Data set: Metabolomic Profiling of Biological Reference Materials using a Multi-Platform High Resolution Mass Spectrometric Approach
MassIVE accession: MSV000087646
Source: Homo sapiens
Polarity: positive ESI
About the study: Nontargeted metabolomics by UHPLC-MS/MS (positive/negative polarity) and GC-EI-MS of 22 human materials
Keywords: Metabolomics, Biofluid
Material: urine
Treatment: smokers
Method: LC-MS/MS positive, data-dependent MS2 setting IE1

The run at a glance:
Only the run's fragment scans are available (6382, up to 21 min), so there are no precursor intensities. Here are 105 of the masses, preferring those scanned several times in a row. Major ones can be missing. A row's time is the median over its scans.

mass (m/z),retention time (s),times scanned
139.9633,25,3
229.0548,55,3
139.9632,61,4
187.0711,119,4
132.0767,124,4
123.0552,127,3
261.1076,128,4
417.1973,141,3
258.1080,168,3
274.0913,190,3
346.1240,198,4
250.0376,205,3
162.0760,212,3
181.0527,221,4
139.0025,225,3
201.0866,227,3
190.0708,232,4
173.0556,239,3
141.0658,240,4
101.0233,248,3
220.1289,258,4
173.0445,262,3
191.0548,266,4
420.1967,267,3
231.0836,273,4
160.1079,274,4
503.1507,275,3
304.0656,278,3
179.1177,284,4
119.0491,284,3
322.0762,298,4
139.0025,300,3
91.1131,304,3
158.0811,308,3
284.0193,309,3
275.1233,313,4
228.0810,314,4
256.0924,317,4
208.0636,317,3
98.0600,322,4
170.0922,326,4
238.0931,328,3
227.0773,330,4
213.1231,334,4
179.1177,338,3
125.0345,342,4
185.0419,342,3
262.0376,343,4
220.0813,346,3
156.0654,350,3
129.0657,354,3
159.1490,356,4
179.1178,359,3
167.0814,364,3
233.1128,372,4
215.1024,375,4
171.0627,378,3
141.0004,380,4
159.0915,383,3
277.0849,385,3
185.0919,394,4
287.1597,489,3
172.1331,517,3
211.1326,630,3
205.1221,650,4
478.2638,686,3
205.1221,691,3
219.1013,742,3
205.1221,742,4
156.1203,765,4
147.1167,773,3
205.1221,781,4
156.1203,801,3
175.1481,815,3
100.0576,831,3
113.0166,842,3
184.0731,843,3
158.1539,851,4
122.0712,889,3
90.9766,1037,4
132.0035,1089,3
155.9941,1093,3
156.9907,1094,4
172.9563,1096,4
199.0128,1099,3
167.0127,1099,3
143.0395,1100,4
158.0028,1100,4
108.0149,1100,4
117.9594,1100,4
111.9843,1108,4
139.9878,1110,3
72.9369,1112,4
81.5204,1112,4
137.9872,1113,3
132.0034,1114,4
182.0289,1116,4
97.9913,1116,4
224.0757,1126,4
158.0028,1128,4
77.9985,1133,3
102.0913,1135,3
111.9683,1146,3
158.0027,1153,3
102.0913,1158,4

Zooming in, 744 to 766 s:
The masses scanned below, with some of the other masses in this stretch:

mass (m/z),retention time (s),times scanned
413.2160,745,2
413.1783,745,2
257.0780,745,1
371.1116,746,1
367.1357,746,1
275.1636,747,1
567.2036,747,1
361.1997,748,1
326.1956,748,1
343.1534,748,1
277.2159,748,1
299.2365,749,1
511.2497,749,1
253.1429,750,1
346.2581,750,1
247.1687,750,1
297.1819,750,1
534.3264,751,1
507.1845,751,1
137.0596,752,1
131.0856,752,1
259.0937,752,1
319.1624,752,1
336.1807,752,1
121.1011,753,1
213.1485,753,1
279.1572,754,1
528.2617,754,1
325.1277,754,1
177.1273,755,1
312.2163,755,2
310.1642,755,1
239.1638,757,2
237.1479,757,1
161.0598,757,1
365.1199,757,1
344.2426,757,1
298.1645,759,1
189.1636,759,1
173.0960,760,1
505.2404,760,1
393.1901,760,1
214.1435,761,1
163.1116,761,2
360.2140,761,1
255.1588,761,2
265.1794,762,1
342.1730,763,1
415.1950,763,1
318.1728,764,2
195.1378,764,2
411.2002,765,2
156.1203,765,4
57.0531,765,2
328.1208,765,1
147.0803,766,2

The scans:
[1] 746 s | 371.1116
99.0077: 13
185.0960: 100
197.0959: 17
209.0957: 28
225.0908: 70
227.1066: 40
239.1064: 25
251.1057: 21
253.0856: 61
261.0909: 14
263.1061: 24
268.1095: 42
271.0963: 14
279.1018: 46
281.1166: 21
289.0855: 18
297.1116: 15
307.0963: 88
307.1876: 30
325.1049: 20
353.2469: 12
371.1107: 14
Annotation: Best ion formula, uncertain: C20H19O7+. Confidence 0.63.
Peak formulas, by exact mass: m/z 99.0077 C4H3O3+ | m/z 185.0960 C13H13O+ | m/z 197.0959 C14H13O+ | m/z 209.0957 C15H13O+ | m/z 225.0908 C15H13O2+ | m/z 227.1066 C15H15O2+ | m/z 239.1064 C16H15O2+ | m/z 251.1057 C17H15O2+ | m/z 253.0856 C16H13O3+ | m/z 261.0909 C18H13O2+ | m/z 263.1061 C18H15O2+ | m/z 268.1095 C17H16O3+• | m/z 271.0963 C16H15O4+ | m/z 279.1018 C18H15O3+ | m/z 281.1166 C18H17O3+ | m/z 289.0855 C19H13O3+ | m/z 297.1116 C18H17O4+ | m/z 307.0963 C19H15O4+ | m/z 371.1107 precursor

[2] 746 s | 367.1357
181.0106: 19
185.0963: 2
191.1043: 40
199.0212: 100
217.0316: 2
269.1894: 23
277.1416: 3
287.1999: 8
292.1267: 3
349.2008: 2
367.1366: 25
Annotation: Likely formula C16H24O8 ([M+Na]+, ion C16H24NaO8+). Confidence 0.98. Class: Organooxygen compounds.
Peak formulas, by exact mass: m/z 181.0106 C6H6NaO5+ | m/z 191.1043 C10H16NaO2+ | m/z 199.0212 C6H8NaO6+ | m/z 367.1366 precursor

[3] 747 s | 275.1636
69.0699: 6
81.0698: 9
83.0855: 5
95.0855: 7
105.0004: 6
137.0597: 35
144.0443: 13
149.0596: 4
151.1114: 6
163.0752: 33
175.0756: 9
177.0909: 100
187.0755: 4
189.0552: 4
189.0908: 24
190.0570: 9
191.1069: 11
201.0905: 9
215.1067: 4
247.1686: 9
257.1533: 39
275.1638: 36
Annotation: Composition C17H23O3+; not identified further. Confidence 1.00.
Peak formulas, by exact mass: m/z 69.0699 C5H9+ | m/z 81.0698 C6H9+ | m/z 83.0855 C6H11+ | m/z 95.0855 C7H11+ | m/z 137.0597 C8H9O2+ | m/z 149.0596 C9H9O2+ | m/z 151.1114 C10H15O+ | m/z 163.0752 C10H11O2+ | m/z 175.0756 C11H11O2+ | m/z 177.0909 C11H13O2+ | m/z 189.0552 C11H9O3+ | m/z 189.0908 C12H13O2+ | m/z 191.1069 C12H15O2+ | m/z 201.0905 C13H13O2+ | m/z 215.1067 C14H15O2+ | m/z 247.1686 C16H23O2+ | m/z 257.1533 C17H21O2+ | m/z 275.1638 precursor

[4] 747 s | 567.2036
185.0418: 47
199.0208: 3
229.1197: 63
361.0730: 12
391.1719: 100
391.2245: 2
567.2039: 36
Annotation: Likely formula C25H36O13 ([M+Na]+, ion C25H36NaO13+). Confidence 0.98.
Peak formulas, by exact mass: m/z 185.0418 C6H10NaO5+ | m/z 229.1197 C13H18NaO2+ | m/z 361.0730 C12H18NaO11+ | m/z 391.1719 C19H28NaO7+ | m/z 567.2039 precursor

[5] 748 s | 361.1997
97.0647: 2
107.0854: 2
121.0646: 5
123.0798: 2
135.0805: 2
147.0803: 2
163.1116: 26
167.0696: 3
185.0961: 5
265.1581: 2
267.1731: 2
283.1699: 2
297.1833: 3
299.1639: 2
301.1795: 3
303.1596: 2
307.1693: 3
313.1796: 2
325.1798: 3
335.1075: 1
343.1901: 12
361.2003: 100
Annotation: Tentative: Cortisone (C21H28O5, [M+H]+), CC12CCC(=O)C=C1CCC1C2C(=O)CC2(C)C1CCC2(O)C(=O)CO, or a close isomer. Class: Lipids and lipid-like molecules / Steroids and steroid derivatives.
Peak formulas, by exact mass: m/z 97.0647 C6H9O+ | m/z 107.0854 C8H11+ | m/z 121.0646 C8H9O+ | m/z 123.0798 C8H11O+ | m/z 135.0805 C9H11O+ | m/z 147.0803 C10H11O+ | m/z 163.1116 C11H15O+ | m/z 265.1581 C19H21O+ | m/z 283.1699 C19H23O2+ | m/z 299.1639 C19H23O3+ | m/z 301.1795 C19H25O3+ | m/z 307.1693 C21H23O2+ | m/z 313.1796 C20H25O3+ | m/z 325.1798 C21H25O3+ | m/z 343.1901 C21H27O4+ | m/z 361.2003 precursor

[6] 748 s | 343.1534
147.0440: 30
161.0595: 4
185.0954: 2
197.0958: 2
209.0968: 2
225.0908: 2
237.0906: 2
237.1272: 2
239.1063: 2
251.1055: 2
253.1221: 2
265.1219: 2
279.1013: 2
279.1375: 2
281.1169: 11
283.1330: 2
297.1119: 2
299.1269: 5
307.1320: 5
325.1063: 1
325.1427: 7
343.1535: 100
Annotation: Composition C20H23O5+; not identified further. Confidence 1.00.
Peak formulas, by exact mass: m/z 147.0440 C9H7O2+ | m/z 161.0595 C10H9O2+ | m/z 185.0954 C13H13O+ | m/z 197.0958 C14H13O+ | m/z 209.0968 C15H13O+ | m/z 225.0908 C15H13O2+ | m/z 237.0906 C16H13O2+ | m/z 237.1272 C17H17O+ | m/z 239.1063 C16H15O2+ | m/z 253.1221 C17H17O2+ | m/z 265.1219 C18H17O2+ | m/z 279.1013 C18H15O3+ | m/z 279.1375 C19H19O2+ | m/z 281.1169 C18H17O3+ | m/z 283.1330 C18H19O3+ | m/z 297.1119 C18H17O4+ | m/z 299.1269 C18H19O4+ | m/z 307.1320 C20H19O3+ | m/z 325.1427 C20H21O4+ | m/z 343.1535 precursor

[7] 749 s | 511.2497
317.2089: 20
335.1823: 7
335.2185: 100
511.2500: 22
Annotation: Neutral losses: C6H8O6 to 335.2185. Tentative formulas, best first: C24H40NaO10+ 0.27.

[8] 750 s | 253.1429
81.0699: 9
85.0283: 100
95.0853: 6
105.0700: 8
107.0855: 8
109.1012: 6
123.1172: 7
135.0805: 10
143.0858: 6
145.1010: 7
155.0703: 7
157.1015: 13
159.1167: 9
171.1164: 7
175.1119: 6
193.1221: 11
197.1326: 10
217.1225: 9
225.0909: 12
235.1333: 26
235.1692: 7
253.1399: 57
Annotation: Composition C14H21O4+; not identified further. Confidence 0.99.
Peak formulas, by exact mass: m/z 81.0699 C6H9+ | m/z 85.0283 C4H5O2+ | m/z 95.0853 C7H11+ | m/z 105.0700 C8H9+ | m/z 107.0855 C8H11+ | m/z 109.1012 C8H13+ | m/z 123.1172 C9H15+ | m/z 135.0805 C9H11O+ | m/z 143.0858 C11H11+ | m/z 145.1010 C11H13+ | m/z 155.0703 C8H11O3+ | m/z 157.1015 C12H13+ | m/z 159.1167 C12H15+ | m/z 171.1164 C13H15+ | m/z 175.1119 C12H15O+ | m/z 193.1221 C12H17O2+ | m/z 217.1225 C14H17O2+ | m/z 235.1333 C14H19O3+

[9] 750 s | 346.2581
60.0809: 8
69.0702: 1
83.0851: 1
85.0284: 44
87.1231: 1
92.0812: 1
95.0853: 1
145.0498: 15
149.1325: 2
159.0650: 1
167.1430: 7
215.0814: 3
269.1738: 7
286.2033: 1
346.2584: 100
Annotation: Fragments are those of a acylcarnitine. Mass fits CAR 11:0;O, C18H35NO5, as [M+H]+. Only the carbons, unsaturation and extra oxygens of the chain are known.
Peak formulas, by exact mass: m/z 60.0809 C3H10N+ | m/z 85.0284 C4H5O2+ | m/z 145.0498 C6H9O4+ | m/z 149.1325 C11H17+ | m/z 167.1430 C11H19O+ | m/z 269.1738 C15H25O4+ | m/z 346.2584 precursor

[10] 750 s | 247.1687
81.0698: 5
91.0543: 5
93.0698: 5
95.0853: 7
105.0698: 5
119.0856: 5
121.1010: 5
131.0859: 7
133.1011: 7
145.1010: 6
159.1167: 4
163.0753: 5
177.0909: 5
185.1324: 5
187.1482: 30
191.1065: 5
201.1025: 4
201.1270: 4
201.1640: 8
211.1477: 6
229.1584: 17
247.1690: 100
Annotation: Composition C16H23O2+; not identified further. Confidence 0.99.
Peak formulas, by exact mass: m/z 81.0698 C6H9+ | m/z 91.0543 C7H7+ | m/z 93.0698 C7H9+ | m/z 95.0853 C7H11+ | m/z 105.0698 C8H9+ | m/z 119.0856 C9H11+ | m/z 121.1010 C9H13+ | m/z 131.0859 C10H11+ | m/z 133.1011 C10H13+ | m/z 145.1010 C11H13+ | m/z 159.1167 C12H15+ | m/z 163.0753 C10H11O2+ | m/z 177.0909 C11H13O2+ | m/z 185.1324 C14H17+ | m/z 187.1482 C14H19+ | m/z 191.1065 C12H15O2+ | m/z 201.1270 C14H17O+ | m/z 201.1640 C15H21+ | m/z 211.1477 C16H19+ | m/z 229.1584 C16H21O+ | m/z 247.1690 precursor

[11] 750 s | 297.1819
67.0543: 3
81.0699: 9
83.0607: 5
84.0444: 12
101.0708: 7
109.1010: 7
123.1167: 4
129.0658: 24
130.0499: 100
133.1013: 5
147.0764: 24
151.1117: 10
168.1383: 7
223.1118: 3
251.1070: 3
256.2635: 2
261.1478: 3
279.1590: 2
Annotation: Likely formula C15H24N2O4 ([M+H]+, ion C15H25N2O4+). Confidence 0.74. Class: Carboxylic acids and derivatives.
Peak formulas, by exact mass: m/z 81.0699 C6H9+ | m/z 83.0607 C4H7N2+ | m/z 84.0444 C4H6NO+ | m/z 101.0708 C4H9N2O+ | m/z 109.1010 C8H13+ | m/z 129.0658 C5H9N2O2+ | m/z 130.0499 C5H8NO3+ | m/z 133.1013 C10H13+ | m/z 147.0764 C5H11N2O3+ | m/z 151.1117 C10H15O+ | m/z 168.1383 C10H18NO+

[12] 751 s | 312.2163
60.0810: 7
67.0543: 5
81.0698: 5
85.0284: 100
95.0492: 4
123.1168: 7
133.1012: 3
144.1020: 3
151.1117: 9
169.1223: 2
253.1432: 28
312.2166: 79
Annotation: Lipid: CAR 10:2 (C17H29NO4, [M+H]+).
Peak formulas, by exact mass: m/z 60.0810 C3H10N+ | m/z 67.0543 C5H7+ | m/z 81.0698 C6H9+ | m/z 85.0284 C4H5O2+ | m/z 123.1168 C9H15+ | m/z 151.1117 C10H15O+ | m/z 253.1432 C14H21O4+ | m/z 312.2166 precursor

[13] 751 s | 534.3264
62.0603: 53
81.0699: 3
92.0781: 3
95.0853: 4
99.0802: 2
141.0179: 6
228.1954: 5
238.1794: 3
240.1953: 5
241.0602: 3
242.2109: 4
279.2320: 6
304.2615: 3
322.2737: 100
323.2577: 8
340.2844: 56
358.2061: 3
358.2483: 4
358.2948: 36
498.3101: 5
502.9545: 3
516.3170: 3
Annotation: Composition C26H48NO10+; not identified further. Confidence 1.00.
Peak formulas, by exact mass: m/z 62.0603 C2H8NO+ | m/z 141.0179 C6H5O4+ | m/z 228.1954 C13H26NO2+ | m/z 240.1953 C14H26NO2+ | m/z 242.2109 C14H28NO2+ | m/z 279.2320 C18H31O2+ | m/z 322.2737 C20H36NO2+ | m/z 323.2577 C20H35O3+ | m/z 340.2844 C20H38NO3+ | m/z 358.2948 C20H40NO4+

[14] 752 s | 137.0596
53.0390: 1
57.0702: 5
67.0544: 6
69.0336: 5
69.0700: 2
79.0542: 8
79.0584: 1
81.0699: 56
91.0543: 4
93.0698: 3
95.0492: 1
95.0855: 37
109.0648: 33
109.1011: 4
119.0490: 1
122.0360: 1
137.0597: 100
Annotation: Composition C8H9O2+; not identified further. Confidence 1.00.
Peak formulas, by exact mass: m/z 67.0544 C5H7+ | m/z 69.0336 C4H5O+ | m/z 79.0542 C6H7+ | m/z 81.0699 C6H9+ | m/z 91.0543 C7H7+ | m/z 93.0698 C7H9+ | m/z 109.0648 C7H9O+ | m/z 137.0597 precursor

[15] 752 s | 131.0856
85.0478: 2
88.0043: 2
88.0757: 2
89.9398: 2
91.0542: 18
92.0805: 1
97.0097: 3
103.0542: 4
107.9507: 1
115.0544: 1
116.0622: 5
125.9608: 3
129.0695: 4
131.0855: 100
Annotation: Composition C10H11+; not identified further. Confidence 1.00.
Peak formulas, by exact mass: m/z 91.0542 C7H7+ | m/z 103.0542 C8H7+ | m/z 115.0544 C9H7+ | m/z 116.0622 C9H8+• | m/z 131.0855 precursor

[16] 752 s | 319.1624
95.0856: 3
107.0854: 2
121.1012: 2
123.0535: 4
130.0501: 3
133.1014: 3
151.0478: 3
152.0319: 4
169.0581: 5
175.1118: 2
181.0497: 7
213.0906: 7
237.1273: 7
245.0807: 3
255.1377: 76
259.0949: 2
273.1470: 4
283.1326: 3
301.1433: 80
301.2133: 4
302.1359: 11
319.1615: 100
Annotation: Composition C15H24N2NaO4+; not identified further. Another ion of the same compound would help confirm this.

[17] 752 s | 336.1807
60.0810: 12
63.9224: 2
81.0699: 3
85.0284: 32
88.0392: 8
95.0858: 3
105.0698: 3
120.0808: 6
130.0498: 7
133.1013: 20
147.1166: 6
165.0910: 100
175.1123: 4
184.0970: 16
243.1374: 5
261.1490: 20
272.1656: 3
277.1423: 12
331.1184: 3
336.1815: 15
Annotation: Likely formula C18H25NO5 ([M+H]+, ion C18H26NO5+). Confidence 0.93. Class: Carboxylic acids and derivatives.
Possible structures for C18H25NO5 [M+H]+ (probability): alpha-CEHC glycine, Cc1c(C)c2c(c(C)c1O)CCC(C)(CCC(=O)NCC(=O)O)O2 0.49 | Cc1c(C)c(O)c(C=CC(C)CCC(=O)NCC(=O)O)c(C)c1O (in silico) 0.04 | other 0.47
Peak formulas, by exact mass: m/z 60.0810 C3H10N+ | m/z 85.0284 C4H5O2+ | m/z 88.0392 C3H6NO2+ | m/z 120.0808 C8H10N+ | m/z 130.0498 C5H8NO3+ | m/z 133.1013 C10H13+ | m/z 147.1166 C11H15+ | m/z 165.0910 C10H13O2+ | m/z 184.0970 C9H14NO3+ | m/z 243.1374 C16H19O2+ | m/z 261.1490 C16H21O3+ | m/z 277.1423 C16H21O4+ | m/z 336.1815 precursor

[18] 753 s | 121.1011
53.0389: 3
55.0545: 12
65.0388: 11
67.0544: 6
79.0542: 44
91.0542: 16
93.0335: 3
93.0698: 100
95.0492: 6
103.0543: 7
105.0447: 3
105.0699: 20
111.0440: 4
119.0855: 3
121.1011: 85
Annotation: Composition C9H13+; not identified further. Confidence 1.00.
Peak formulas, by exact mass: m/z 55.0545 C4H7+ | m/z 65.0388 C5H5+ | m/z 67.0544 C5H7+ | m/z 79.0542 C6H7+ | m/z 91.0542 C7H7+ | m/z 93.0698 C7H9+ | m/z 105.0699 C8H9+ | m/z 121.1011 precursor

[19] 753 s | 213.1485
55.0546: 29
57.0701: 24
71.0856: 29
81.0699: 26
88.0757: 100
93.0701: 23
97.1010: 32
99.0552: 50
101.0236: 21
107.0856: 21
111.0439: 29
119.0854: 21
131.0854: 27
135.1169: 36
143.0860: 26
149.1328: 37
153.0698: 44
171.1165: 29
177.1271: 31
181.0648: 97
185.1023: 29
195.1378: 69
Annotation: Composition C12H21O3+; not identified further. Confidence 0.93.
Peak formulas, by exact mass: m/z 55.0546 C4H7+ | m/z 57.0701 C4H9+ | m/z 71.0856 C5H11+ | m/z 81.0699 C6H9+ | m/z 93.0701 C7H9+ | m/z 97.1010 C7H13+ | m/z 101.0236 C4H5O3+ | m/z 107.0856 C8H11+ | m/z 111.0439 C6H7O2+ | m/z 119.0854 C9H11+ | m/z 131.0854 C10H11+ | m/z 135.1169 C10H15+ | m/z 143.0860 C11H11+ | m/z 149.1328 C11H17+ | m/z 177.1271 C12H17O+ | m/z 195.1378 C12H19O2+

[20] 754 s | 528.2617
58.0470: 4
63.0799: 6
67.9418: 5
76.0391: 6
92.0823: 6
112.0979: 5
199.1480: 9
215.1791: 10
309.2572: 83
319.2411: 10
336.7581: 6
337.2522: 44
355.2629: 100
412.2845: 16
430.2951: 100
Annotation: Likely formula C26H41NO8S ([M+H]+, ion C26H42NO8S+). Confidence 0.97. Class: Steroids and steroid derivatives.
Possible structures for C26H41NO8S [M+H]+ (probability): CC(CCC(=O)NCC(=O)O)C1CCC2C3CCC4CC(OS(=O)(=O)O)CCC4(C)C3CC(=O)C12C (in silico) 0.22 | other 0.78
Peak formulas, by exact mass: m/z 76.0391 C2H6NO2+ | m/z 199.1480 C15H19+ | m/z 215.1791 C16H23+ | m/z 309.2572 C23H33+ | m/z 319.2411 C24H31+ | m/z 337.2522 C24H33O+ | m/z 355.2629 C24H35O2+ | m/z 430.2951 C26H40NO4+

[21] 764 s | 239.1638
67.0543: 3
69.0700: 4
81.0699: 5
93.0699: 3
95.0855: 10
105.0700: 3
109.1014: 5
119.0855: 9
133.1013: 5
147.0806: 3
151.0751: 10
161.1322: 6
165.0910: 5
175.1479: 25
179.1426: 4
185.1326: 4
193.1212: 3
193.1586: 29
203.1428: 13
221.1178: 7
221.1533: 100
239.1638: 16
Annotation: C14H22O3, [M+H]+: 3,4-Dimethyl-5-pentyl-2-furanpropanoic acid or an isomer (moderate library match). CCCCCc1oc(CCC(=O)O)c(C)c1C. Class: Lipids and lipid-like molecules / Fatty Acyls.
Peak formulas, by exact mass: m/z 67.0543 C5H7+ | m/z 69.0700 C5H9+ | m/z 81.0699 C6H9+ | m/z 93.0699 C7H9+ | m/z 95.0855 C7H11+ | m/z 105.0700 C8H9+ | m/z 109.1014 C8H13+ | m/z 119.0855 C9H11+ | m/z 133.1013 C10H13+ | m/z 151.0751 C9H11O2+ | m/z 165.0910 C10H13O2+ | m/z 175.1479 C13H19+ | m/z 193.1586 C13H21O+ | m/z 203.1428 C14H19O+ | m/z 221.1533 C14H21O2+ | m/z 239.1638 precursor

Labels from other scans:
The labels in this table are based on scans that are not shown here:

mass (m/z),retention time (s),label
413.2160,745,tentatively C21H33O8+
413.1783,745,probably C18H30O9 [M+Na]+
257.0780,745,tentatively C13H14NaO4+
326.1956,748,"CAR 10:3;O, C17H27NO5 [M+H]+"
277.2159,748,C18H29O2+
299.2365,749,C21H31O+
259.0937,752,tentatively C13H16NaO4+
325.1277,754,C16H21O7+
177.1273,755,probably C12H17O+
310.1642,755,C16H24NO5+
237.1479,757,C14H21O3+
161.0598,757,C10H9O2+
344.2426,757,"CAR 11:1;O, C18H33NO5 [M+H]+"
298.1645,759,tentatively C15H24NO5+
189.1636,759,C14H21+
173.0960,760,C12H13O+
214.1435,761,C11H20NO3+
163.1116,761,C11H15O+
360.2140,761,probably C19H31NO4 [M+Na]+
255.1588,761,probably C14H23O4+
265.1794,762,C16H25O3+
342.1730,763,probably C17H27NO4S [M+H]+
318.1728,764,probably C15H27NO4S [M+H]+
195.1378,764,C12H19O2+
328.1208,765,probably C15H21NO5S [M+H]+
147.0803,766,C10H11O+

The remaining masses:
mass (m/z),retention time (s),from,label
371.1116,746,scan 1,tentatively C20H19O7+
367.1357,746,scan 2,probably C16H24O8 [M+Na]+
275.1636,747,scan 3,C17H23O3+
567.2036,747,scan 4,probably C25H36O13 [M+Na]+
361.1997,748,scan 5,"tentatively Cortisone or an isomer, C21H28O5 [M+H]+"
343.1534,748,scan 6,C20H23O5+
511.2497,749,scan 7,unknown
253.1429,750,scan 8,C14H21O4+
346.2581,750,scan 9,"CAR 11:0;O, C18H35NO5 [M+H]+"
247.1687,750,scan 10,C16H23O2+
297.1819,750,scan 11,probably C15H24N2O4 [M+H]+
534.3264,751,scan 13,C26H48NO10+
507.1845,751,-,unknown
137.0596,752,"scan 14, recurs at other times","C8H9O2+ (perhaps background, or a peak's tail)"
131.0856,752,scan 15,C10H11+
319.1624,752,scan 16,probably C15H24N2NaO4+
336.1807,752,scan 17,probably C18H25NO5 [M+H]+
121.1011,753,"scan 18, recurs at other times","C9H13+ (perhaps background, or a peak's tail)"
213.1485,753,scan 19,C12H21O3+
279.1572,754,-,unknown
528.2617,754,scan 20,probably C26H41NO8S [M+H]+
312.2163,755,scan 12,"CAR 10:2, C17H29NO4 [M+H]+"
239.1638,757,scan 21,"tentatively 3,4-Dimethyl-5-pentyl-2-furanpropanoic acid or an isomer, C14H22O3 [M+H]+"
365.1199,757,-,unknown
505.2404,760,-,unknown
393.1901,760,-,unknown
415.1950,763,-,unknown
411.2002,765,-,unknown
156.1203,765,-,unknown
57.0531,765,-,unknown